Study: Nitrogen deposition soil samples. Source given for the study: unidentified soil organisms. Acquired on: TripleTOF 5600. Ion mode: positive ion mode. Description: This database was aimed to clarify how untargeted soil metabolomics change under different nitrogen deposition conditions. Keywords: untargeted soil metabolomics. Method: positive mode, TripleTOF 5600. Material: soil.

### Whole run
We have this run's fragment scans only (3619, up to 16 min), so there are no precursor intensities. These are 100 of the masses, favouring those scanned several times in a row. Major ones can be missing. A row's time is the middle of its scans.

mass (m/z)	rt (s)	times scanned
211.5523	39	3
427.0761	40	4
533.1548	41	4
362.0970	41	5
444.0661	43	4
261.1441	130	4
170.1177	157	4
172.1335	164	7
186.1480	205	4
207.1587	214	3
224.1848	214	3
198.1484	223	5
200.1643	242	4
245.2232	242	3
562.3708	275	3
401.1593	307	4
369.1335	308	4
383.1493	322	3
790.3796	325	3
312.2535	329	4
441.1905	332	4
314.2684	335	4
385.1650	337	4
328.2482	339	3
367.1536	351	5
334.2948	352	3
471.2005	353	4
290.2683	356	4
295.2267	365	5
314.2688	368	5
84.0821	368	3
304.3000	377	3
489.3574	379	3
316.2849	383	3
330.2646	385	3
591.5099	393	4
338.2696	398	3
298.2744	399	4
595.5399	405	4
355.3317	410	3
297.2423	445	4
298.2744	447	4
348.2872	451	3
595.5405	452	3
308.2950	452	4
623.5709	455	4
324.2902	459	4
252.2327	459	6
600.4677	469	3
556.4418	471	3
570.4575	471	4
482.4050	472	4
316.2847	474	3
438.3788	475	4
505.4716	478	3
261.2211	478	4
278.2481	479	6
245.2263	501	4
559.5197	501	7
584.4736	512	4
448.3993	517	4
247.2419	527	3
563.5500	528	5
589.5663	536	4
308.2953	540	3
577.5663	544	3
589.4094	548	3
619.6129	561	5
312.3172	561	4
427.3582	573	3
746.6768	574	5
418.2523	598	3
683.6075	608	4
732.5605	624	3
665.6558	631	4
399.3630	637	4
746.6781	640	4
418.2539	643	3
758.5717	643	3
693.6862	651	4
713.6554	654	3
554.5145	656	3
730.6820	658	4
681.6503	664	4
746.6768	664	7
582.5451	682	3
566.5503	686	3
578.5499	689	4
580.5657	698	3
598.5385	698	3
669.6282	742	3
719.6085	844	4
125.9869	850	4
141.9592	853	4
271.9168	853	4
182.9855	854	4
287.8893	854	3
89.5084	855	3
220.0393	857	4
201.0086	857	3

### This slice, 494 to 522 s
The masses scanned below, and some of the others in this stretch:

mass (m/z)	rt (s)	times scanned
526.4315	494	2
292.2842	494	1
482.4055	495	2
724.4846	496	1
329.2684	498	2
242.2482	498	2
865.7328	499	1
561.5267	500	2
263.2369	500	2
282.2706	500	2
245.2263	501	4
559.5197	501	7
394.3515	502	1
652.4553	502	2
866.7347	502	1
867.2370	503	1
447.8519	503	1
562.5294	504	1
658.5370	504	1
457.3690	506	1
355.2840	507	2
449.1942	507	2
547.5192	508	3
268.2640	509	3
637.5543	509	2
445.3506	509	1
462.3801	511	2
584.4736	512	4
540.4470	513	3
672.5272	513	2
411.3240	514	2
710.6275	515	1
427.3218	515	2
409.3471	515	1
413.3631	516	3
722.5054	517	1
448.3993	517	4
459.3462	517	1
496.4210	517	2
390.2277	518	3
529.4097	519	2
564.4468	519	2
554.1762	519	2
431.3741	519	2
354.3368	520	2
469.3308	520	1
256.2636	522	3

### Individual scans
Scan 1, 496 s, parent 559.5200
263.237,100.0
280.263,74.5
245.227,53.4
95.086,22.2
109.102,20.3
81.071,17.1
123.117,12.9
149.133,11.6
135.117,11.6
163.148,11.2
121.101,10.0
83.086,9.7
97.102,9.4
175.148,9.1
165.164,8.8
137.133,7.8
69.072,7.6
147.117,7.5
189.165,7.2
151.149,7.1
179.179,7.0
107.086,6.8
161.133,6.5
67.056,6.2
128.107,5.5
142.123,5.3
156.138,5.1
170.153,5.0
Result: Ion formula C36H67N2O2+; adduct and structure open. Confidence 0.97.
Peaks:
- 81.071 C6H9+
- 83.086 C6H11+
- 95.086 C7H11+
- 97.102 C7H13+
- 107.086 C8H11+
- 109.102 C8H13+
- 121.101 C9H13+
- 123.117 C9H15+
- 128.107 C7H14NO+
- 135.117 C10H15+
- 137.133 C10H17+
- 142.123 C8H16NO+
- 147.117 C11H15+
- 149.133 C11H17+
- 151.149 C11H19+
- 156.138 C9H18NO+
- 161.133 C12H17+
- 163.148 C12H19+
- 165.164 C12H21+
- 170.153 C10H20NO+
- 175.148 C13H19+
- 179.179 C13H23+
- 189.165 C14H21+
- 245.227 C18H29+
- 263.237 C18H31O+
- 280.263 C18H34NO+

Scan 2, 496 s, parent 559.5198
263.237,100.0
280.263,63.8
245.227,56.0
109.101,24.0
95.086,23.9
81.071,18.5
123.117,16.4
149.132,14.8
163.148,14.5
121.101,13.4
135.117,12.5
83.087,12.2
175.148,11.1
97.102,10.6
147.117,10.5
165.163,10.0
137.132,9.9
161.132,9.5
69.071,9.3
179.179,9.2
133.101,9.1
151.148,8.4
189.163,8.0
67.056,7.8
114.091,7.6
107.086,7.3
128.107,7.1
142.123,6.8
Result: Ion formula C36H67N2O2+; adduct and structure open. Confidence 0.97.
Peaks:
- 81.071 C6H9+
- 83.087 C6H11+
- 95.086 C7H11+
- 97.102 C7H13+
- 107.086 C8H11+
- 109.101 C8H13+
- 114.091 C6H12NO+
- 121.101 C9H13+
- 123.117 C9H15+
- 128.107 C7H14NO+
- 133.101 C10H13+
- 135.117 C10H15+
- 137.132 C10H17+
- 142.123 C8H16NO+
- 147.117 C11H15+
- 149.132 C11H17+
- 151.148 C11H19+
- 161.132 C12H17+
- 163.148 C12H19+
- 165.163 C12H21+
- 175.148 C13H19+
- 179.179 C13H23+
- 189.163 C14H21+
- 245.227 C18H29+
- 263.237 C18H31O+
- 280.263 C18H34NO+

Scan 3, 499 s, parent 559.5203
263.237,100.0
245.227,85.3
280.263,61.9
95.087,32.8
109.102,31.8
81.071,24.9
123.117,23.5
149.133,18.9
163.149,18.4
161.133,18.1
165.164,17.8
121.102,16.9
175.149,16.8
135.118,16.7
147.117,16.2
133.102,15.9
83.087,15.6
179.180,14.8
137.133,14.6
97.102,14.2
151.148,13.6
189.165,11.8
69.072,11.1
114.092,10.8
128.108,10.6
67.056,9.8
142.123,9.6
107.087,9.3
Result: Ion formula C36H67N2O2+; adduct and structure open. Confidence 0.97.
Peaks:
- 95.087 C7H11+
- 97.102 C7H13+
- 107.087 C8H11+
- 109.102 C8H13+
- 114.092 C6H12NO+
- 121.102 C9H13+
- 123.117 C9H15+
- 128.108 C7H14NO+
- 133.102 C10H13+
- 135.118 C10H15+
- 137.133 C10H17+
- 142.123 C8H16NO+
- 147.117 C11H15+
- 149.133 C11H17+
- 151.148 C11H19+
- 161.133 C12H17+
- 163.149 C12H19+
- 165.164 C12H21+
- 175.149 C13H19+
- 179.180 C13H23+
- 189.165 C14H21+
- 245.227 C18H29+
- 263.237 C18H31O+
- 280.263 C18H34NO+

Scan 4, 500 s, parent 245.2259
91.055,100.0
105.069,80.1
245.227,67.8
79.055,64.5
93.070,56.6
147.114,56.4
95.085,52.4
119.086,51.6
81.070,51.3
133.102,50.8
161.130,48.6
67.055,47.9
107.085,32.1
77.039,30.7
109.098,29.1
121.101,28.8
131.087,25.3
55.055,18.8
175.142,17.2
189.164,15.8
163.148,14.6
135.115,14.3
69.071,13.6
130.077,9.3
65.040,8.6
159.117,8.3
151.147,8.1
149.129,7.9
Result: Ion formula C18H29+; adduct and structure open. Confidence 1.00.
Peaks:
- 55.055 C4H7+ (loss of C14H22)
- 65.040 C5H5+ (loss of C13H24)
- 67.055 C5H7+ (loss of C13H22)
- 69.071 C5H9+ (loss of C13H20)
- 77.039 C6H5+ (loss of C12H24)
- 79.055 C6H7+ (loss of C12H22)
- 81.070 C6H9+ (loss of C12H20)
- 91.055 C7H7+ (loss of C11H22)
- 93.070 C7H9+ (loss of C11H20)
- 95.085 C7H11+ (loss of C11H18)
- 107.085 C8H11+ (loss of C10H18)
- 119.086 C9H11+ (loss of C9H18)
- 121.101 C9H13+ (loss of C9H16)
- 133.102 C10H13+ (loss of C8H16)
- 159.117 C12H15+ (loss of C6H14)
- 163.148 C12H19+ (loss of C6H10)
- 189.164 C14H21+ (loss of C4H8)
- 245.227 precursor

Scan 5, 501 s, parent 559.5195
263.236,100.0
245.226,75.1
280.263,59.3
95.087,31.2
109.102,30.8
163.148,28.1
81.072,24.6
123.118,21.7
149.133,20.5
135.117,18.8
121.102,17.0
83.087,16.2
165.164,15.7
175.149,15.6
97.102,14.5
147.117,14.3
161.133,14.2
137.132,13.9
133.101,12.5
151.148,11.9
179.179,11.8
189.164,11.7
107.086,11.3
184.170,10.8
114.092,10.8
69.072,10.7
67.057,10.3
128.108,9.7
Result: Ion formula C36H67N2O2+; adduct and structure open. Confidence 0.97.
Peaks:
- 95.087 C7H11+
- 107.086 C8H11+
- 109.102 C8H13+
- 114.092 C6H12NO+
- 123.118 C9H15+
- 128.108 C7H14NO+
- 133.101 C10H13+
- 135.117 C10H15+
- 137.132 C10H17+
- 147.117 C11H15+
- 149.133 C11H17+
- 151.148 C11H19+
- 161.133 C12H17+
- 163.148 C12H19+
- 165.164 C12H21+
- 175.149 C13H19+
- 179.179 C13H23+
- 184.170 C11H22NO+
- 189.164 C14H21+
- 245.226 C18H29+
- 263.236 C18H31O+
- 280.263 C18H34NO+

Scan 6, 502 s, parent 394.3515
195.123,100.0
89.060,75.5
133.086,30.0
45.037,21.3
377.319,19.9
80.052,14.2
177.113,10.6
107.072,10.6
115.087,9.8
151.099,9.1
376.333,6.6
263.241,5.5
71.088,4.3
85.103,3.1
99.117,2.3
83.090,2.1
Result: C21H48NO5+; most likely C21H44O5 as [M+NH4]+. No structure assigned. Confidence 0.95. Class: Organooxygen compounds.
Peaks:
- 195.123 C8H19O5+ (loss of C13H29N)
Possible structures for C21H44O5 [M+NH4]+ (probability):
- 2-[2-[2-(2-tridecoxyethoxy)ethoxy]ethoxy]ethanol, CCCCCCCCCCCCCOCCOCCOCCOCCO (0.13)
- 2-[2-[2-(2-tridecan-7-yloxyethoxy)ethoxy]ethoxy]ethanol, CCCCCCC(CCCCCC)OCCOCCOCCOCCO (0.06)
- CCCCCCCCCCCC(C)OCCOCCOCCOCCO (in silico) (0.04)
- something else (0.77)

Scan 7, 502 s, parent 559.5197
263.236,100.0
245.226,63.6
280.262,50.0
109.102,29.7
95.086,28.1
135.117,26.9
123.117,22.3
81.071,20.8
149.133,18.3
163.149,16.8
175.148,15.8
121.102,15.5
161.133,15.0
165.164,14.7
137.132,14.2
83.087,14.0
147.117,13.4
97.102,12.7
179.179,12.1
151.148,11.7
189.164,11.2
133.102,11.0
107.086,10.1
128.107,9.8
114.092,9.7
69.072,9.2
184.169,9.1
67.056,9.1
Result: Ion formula C36H67N2O2+; adduct and structure open. Confidence 0.99.
Peaks:
- 95.086 C7H11+
- 97.102 C7H13+
- 107.086 C8H11+
- 109.102 C8H13+
- 114.092 C6H12NO+
- 121.102 C9H13+
- 123.117 C9H15+
- 128.107 C7H14NO+
- 133.102 C10H13+
- 135.117 C10H15+
- 137.132 C10H17+
- 147.117 C11H15+
- 149.133 C11H17+
- 151.148 C11H19+
- 161.133 C12H17+
- 163.149 C12H19+
- 165.164 C12H21+
- 175.148 C13H19+
- 179.179 C13H23+
- 184.169 C11H22NO+
- 189.164 C14H21+
- 245.226 C18H29+
- 263.236 C18H31O+
- 280.262 C18H34NO+

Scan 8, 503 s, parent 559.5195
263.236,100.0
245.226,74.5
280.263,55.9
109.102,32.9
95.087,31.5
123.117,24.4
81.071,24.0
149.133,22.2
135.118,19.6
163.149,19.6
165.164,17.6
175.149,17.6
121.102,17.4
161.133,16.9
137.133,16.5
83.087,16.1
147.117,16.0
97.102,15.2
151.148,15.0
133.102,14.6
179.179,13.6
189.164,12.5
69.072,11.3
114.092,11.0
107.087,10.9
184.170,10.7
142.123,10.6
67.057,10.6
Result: Ion formula C36H67N2O2+; adduct and structure open. Confidence 0.97.
Peaks:
- 95.087 C7H11+
- 97.102 C7H13+
- 107.087 C8H11+
- 109.102 C8H13+
- 114.092 C6H12NO+
- 121.102 C9H13+
- 123.117 C9H15+
- 133.102 C10H13+
- 135.118 C10H15+
- 137.133 C10H17+
- 142.123 C8H16NO+
- 147.117 C11H15+
- 149.133 C11H17+
- 151.148 C11H19+
- 161.133 C12H17+
- 163.149 C12H19+
- 165.164 C12H21+
- 175.149 C13H19+
- 179.179 C13H23+
- 184.170 C11H22NO+
- 189.164 C14H21+
- 245.226 C18H29+
- 263.236 C18H31O+
- 280.263 C18H34NO+

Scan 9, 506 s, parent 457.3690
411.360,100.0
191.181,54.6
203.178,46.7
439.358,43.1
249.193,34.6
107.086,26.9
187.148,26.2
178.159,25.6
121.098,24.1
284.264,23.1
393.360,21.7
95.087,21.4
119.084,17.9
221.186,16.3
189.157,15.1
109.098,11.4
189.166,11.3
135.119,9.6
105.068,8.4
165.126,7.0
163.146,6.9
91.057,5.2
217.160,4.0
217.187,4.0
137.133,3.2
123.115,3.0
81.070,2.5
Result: Ion formula C30H49O3+; adduct and structure open. A better scan would help confirm this.

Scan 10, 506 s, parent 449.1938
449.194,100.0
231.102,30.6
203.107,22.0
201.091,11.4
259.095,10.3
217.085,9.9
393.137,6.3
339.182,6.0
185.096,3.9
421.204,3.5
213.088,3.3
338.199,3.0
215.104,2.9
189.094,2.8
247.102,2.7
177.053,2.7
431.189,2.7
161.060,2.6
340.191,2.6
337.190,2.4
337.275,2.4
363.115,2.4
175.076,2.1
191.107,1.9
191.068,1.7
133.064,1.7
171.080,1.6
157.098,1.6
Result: Ion formula C27H29O6+; adduct and structure open. Confidence 0.95.
Peaks:
- 133.064 C9H9O+
- 161.060 C10H9O2+
- 171.080 C12H11O+
- 175.076 C11H11O2+
- 185.096 C13H13O+
- 191.107 C12H15O2+
- 201.091 C13H13O2+
- 203.107 C13H15O2+
- 217.085 C13H13O3+
- 231.102 C14H15O3+
- 259.095 C15H15O4+ (loss of C12H14O2)
- 421.204 C26H29O5+ (loss of CO)
- 449.194 precursor

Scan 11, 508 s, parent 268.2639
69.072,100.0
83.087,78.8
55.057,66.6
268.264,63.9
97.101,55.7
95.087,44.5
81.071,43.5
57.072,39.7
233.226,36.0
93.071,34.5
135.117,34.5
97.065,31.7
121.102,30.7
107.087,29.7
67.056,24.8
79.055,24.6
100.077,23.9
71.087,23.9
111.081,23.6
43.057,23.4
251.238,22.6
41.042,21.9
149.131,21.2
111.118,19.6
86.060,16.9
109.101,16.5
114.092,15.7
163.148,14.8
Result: Ion formula C17H34NO+; adduct and structure open. Confidence 1.00.
Peaks:
- 79.055 C6H7+
- 81.071 C6H9+ (loss of C11H25NO)
- 83.087 C6H11+ (loss of C11H23NO)
- 86.060 C4H8NO+ (loss of C13H26)
- 93.071 C7H9+
- 97.065 C6H9O+ (loss of C11H25N)
- 97.101 C7H13+ (loss of C10H21NO)
- 107.087 C8H11+
- 109.101 C8H13+ (loss of C9H21NO)
- 111.081 C7H11O+ (loss of C10H23N)
- 111.118 C8H15+ (loss of C9H19NO)
- 114.092 C6H12NO+ (loss of C11H22)
- 121.102 C9H13+
- 135.117 C10H15+
- 233.226 C17H29+ (loss of H2O + NH3)
- 251.238 C17H31O+ (loss of NH3)
- 268.264 precursor

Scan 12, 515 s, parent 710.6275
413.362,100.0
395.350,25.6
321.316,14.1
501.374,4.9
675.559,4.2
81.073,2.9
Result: Ion formula probably C43H84NO6+.
Peaks:
- 321.316 C22H41O+
- 395.350 C25H47O3+
- 413.362 C25H49O4+

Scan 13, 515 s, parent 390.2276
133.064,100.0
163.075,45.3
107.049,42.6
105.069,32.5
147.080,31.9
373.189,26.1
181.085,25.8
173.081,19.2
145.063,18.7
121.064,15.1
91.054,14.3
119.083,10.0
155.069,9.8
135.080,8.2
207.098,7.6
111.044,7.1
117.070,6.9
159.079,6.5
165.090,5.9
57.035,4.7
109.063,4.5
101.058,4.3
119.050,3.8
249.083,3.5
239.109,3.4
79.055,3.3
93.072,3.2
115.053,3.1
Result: Ion formula C22H32NO5+; adduct and structure open. Confidence 0.99.
Peaks:
- 91.054 C7H7+
- 107.049 C7H7O+
- 111.044 C6H7O2+
- 117.070 C9H9+
- 121.064 C8H9O+
- 133.064 C9H9O+
- 135.080 C9H11O+
- 147.080 C10H11O+
- 163.075 C10H11O2+
- 173.081 C8H13O4+
- 181.085 C10H13O3+

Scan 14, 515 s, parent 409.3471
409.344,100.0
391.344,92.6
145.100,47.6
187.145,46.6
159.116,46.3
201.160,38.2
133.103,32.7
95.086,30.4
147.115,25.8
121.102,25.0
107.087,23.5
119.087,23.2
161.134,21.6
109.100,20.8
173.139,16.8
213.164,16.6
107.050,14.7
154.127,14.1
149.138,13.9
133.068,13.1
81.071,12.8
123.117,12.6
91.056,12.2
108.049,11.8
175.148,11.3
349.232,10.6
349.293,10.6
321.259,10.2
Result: Ion formula probably C29H45O+. Possibly formed in the source.

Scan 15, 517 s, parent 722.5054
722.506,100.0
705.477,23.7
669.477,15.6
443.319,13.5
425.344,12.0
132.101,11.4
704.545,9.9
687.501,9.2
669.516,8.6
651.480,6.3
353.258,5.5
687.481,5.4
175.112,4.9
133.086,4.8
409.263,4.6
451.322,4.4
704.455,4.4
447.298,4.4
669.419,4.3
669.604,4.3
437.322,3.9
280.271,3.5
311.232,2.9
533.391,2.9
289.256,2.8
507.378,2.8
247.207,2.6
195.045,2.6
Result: Ion formula probably C37H72NO12+. This spectrum alone may not be enough to confirm it.

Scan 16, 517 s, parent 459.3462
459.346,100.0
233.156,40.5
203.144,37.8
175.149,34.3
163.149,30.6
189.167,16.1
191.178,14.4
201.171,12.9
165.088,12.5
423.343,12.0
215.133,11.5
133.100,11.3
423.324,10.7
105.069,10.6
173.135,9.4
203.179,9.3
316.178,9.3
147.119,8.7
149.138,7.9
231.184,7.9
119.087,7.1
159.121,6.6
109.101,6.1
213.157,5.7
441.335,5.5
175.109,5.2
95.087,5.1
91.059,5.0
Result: Ion formula C29H47O4+; adduct and structure open. Confidence 0.97.
Peaks:
- 95.087 C7H11+
- 105.069 C8H9+
- 109.101 C8H13+
- 119.087 C9H11+
- 133.100 C10H13+
- 163.149 C12H19+
- 175.149 C13H19+
- 191.178 C14H23+
- 203.144 C14H19O+
- 203.179 C15H23+
- 233.156 C15H21O2+
- 423.324 C29H43O2+ (loss of 2 H2O)
- 441.335 C29H45O3+ (loss of H2O)
- 459.346 precursor

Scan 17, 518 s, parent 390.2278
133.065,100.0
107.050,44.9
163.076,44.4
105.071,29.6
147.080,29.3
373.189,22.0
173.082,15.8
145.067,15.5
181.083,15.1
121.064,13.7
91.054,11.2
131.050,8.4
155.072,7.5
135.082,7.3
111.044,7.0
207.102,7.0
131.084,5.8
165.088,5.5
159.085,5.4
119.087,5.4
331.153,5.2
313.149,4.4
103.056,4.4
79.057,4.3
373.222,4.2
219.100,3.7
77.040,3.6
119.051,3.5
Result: Ion formula C22H32NO5+; adduct and structure open. Confidence 0.99.
Peaks:
- 91.054 C7H7+
- 107.050 C7H7O+
- 111.044 C6H7O2+
- 121.064 C8H9O+
- 131.050 C9H7O+
- 133.065 C9H9O+
- 147.080 C10H11O+
- 155.072 C8H11O3+
- 163.076 C10H11O2+
- 173.082 C8H13O4+
- 207.102 C12H15O3+ (loss of C10H17NO2)
- 331.153 C19H23O5+ (loss of C3H9N)

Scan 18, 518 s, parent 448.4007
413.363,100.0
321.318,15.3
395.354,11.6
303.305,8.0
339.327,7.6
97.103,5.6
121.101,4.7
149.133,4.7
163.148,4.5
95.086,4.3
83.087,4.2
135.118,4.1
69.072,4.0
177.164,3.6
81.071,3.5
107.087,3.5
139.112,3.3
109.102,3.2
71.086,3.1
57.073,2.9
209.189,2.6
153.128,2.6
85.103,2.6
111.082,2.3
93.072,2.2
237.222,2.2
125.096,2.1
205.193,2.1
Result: A weak lead: MG 22:0;O, C25H50O5, [M+NH4]+. Confidence 0.67.
Peaks:
- 83.087 C6H11+
- 95.086 C7H11+
- 121.101 C9H13+
- 135.118 C10H15+
- 149.133 C11H17+
- 163.148 C12H19+
- 303.305 C22H39+
- 321.318 C22H41O+
- 339.327 C22H43O2+
- 395.354 C25H47O3+ (loss of 2 H2O + NH3)
- 413.363 C25H49O4+ (loss of H2O + NH3)

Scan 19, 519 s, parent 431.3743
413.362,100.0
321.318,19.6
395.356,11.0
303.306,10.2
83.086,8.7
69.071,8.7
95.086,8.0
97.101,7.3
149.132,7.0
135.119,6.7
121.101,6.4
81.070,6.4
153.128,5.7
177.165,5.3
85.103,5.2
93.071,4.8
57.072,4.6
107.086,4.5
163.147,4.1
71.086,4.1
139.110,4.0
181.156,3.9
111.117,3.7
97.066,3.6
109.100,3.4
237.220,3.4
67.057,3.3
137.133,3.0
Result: Appears at about the same time as scan 18, and together they fit one molecule, C25H50O5, as [M+NH4]+ there and [M+H]+ here. So this ion is probably C25H51O5+.
Peaks:
- 69.071 C5H9+
- 71.086 C5H11+
- 81.070 C6H9+
- 83.086 C6H11+
- 93.071 C7H9+
- 95.086 C7H11+
- 97.101 C7H13+
- 107.086 C8H11+
- 121.101 C9H13+
- 149.132 C11H17+
- 153.128 C10H17O+
- 177.165 C13H21+
- 303.306 C22H39+
- 413.362 C25H49O4+ (loss of H2O)

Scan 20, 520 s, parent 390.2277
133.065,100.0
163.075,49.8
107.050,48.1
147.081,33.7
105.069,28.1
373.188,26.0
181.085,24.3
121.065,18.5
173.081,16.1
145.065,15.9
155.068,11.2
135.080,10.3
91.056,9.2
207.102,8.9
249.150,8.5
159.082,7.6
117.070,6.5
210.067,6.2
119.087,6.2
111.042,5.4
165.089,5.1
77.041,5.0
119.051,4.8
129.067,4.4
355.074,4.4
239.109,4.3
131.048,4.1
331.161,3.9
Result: Ion formula C22H32NO5+; adduct and structure open. Confidence 0.99.
Peaks:
- 105.069 C8H9+
- 107.050 C7H7O+
- 117.070 C9H9+
- 119.087 C9H11+
- 121.065 C8H9O+
- 133.065 C9H9O+
- 135.080 C9H11O+
- 145.065 C10H9O+
- 147.081 C10H11O+
- 159.082 C11H11O+
- 163.075 C10H11O2+
- 173.081 C8H13O4+
- 181.085 C10H13O3+
- 207.102 C12H15O3+ (loss of C10H17NO2)
- 249.150 C15H21O3+ (loss of C7H11NO2)

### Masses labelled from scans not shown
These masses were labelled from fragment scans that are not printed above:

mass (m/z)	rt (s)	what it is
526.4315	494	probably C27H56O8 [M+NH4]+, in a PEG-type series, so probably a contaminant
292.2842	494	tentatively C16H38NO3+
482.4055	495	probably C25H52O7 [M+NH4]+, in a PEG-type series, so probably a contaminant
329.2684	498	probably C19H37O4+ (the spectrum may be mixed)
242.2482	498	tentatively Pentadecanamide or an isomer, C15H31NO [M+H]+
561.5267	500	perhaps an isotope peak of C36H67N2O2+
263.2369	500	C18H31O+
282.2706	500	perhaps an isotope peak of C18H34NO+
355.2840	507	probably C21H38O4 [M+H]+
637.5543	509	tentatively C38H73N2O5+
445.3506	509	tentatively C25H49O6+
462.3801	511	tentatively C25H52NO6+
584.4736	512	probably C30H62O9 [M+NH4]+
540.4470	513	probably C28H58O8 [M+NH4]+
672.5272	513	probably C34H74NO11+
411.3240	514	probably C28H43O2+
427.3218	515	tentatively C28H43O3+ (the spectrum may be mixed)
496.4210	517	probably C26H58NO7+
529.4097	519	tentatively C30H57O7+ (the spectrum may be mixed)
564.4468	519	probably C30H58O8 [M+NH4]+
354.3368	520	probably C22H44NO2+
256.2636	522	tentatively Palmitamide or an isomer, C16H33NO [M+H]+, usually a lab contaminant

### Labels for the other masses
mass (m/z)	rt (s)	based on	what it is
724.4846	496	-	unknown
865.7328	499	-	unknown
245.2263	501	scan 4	C18H29+
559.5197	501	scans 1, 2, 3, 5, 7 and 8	C36H67N2O2+
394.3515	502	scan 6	probably C21H44O5 [M+NH4]+, in a PEG-type series, so probably a contaminant
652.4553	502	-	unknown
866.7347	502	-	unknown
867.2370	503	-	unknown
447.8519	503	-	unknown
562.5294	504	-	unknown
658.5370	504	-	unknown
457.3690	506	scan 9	probably C30H49O3+
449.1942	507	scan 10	C27H29O6+
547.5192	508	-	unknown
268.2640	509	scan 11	C17H34NO+
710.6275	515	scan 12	tentatively C43H84NO6+
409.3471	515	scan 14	tentatively C29H45O+
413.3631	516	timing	probably [M+H-H2O]+ of the molecule that gives 448.3993 (tentatively MG 22:0;O)
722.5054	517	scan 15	tentatively C37H72NO12+
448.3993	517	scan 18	tentatively MG 22:0;O, C25H50O5 [M+NH4]+
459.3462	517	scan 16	C29H47O4+
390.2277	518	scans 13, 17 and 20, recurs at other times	C22H32NO5+ (perhaps background, or a peak's tail)
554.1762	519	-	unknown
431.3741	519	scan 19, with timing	probably [M+H]+ of the molecule that gives 448.3993 (tentatively MG 22:0;O)
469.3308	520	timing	probably [M+K]+ of the molecule that gives 448.3993 (tentatively MG 22:0;O)

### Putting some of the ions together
- At 517 s, 4 masses probably come from one molecule, tentatively MG 22:0;O (C25H50O5): 448.3993 [M+NH4]+, 431.3741 [M+H]+, 469.3308 [M+K]+ and 413.3631 [M+H-H2O]+.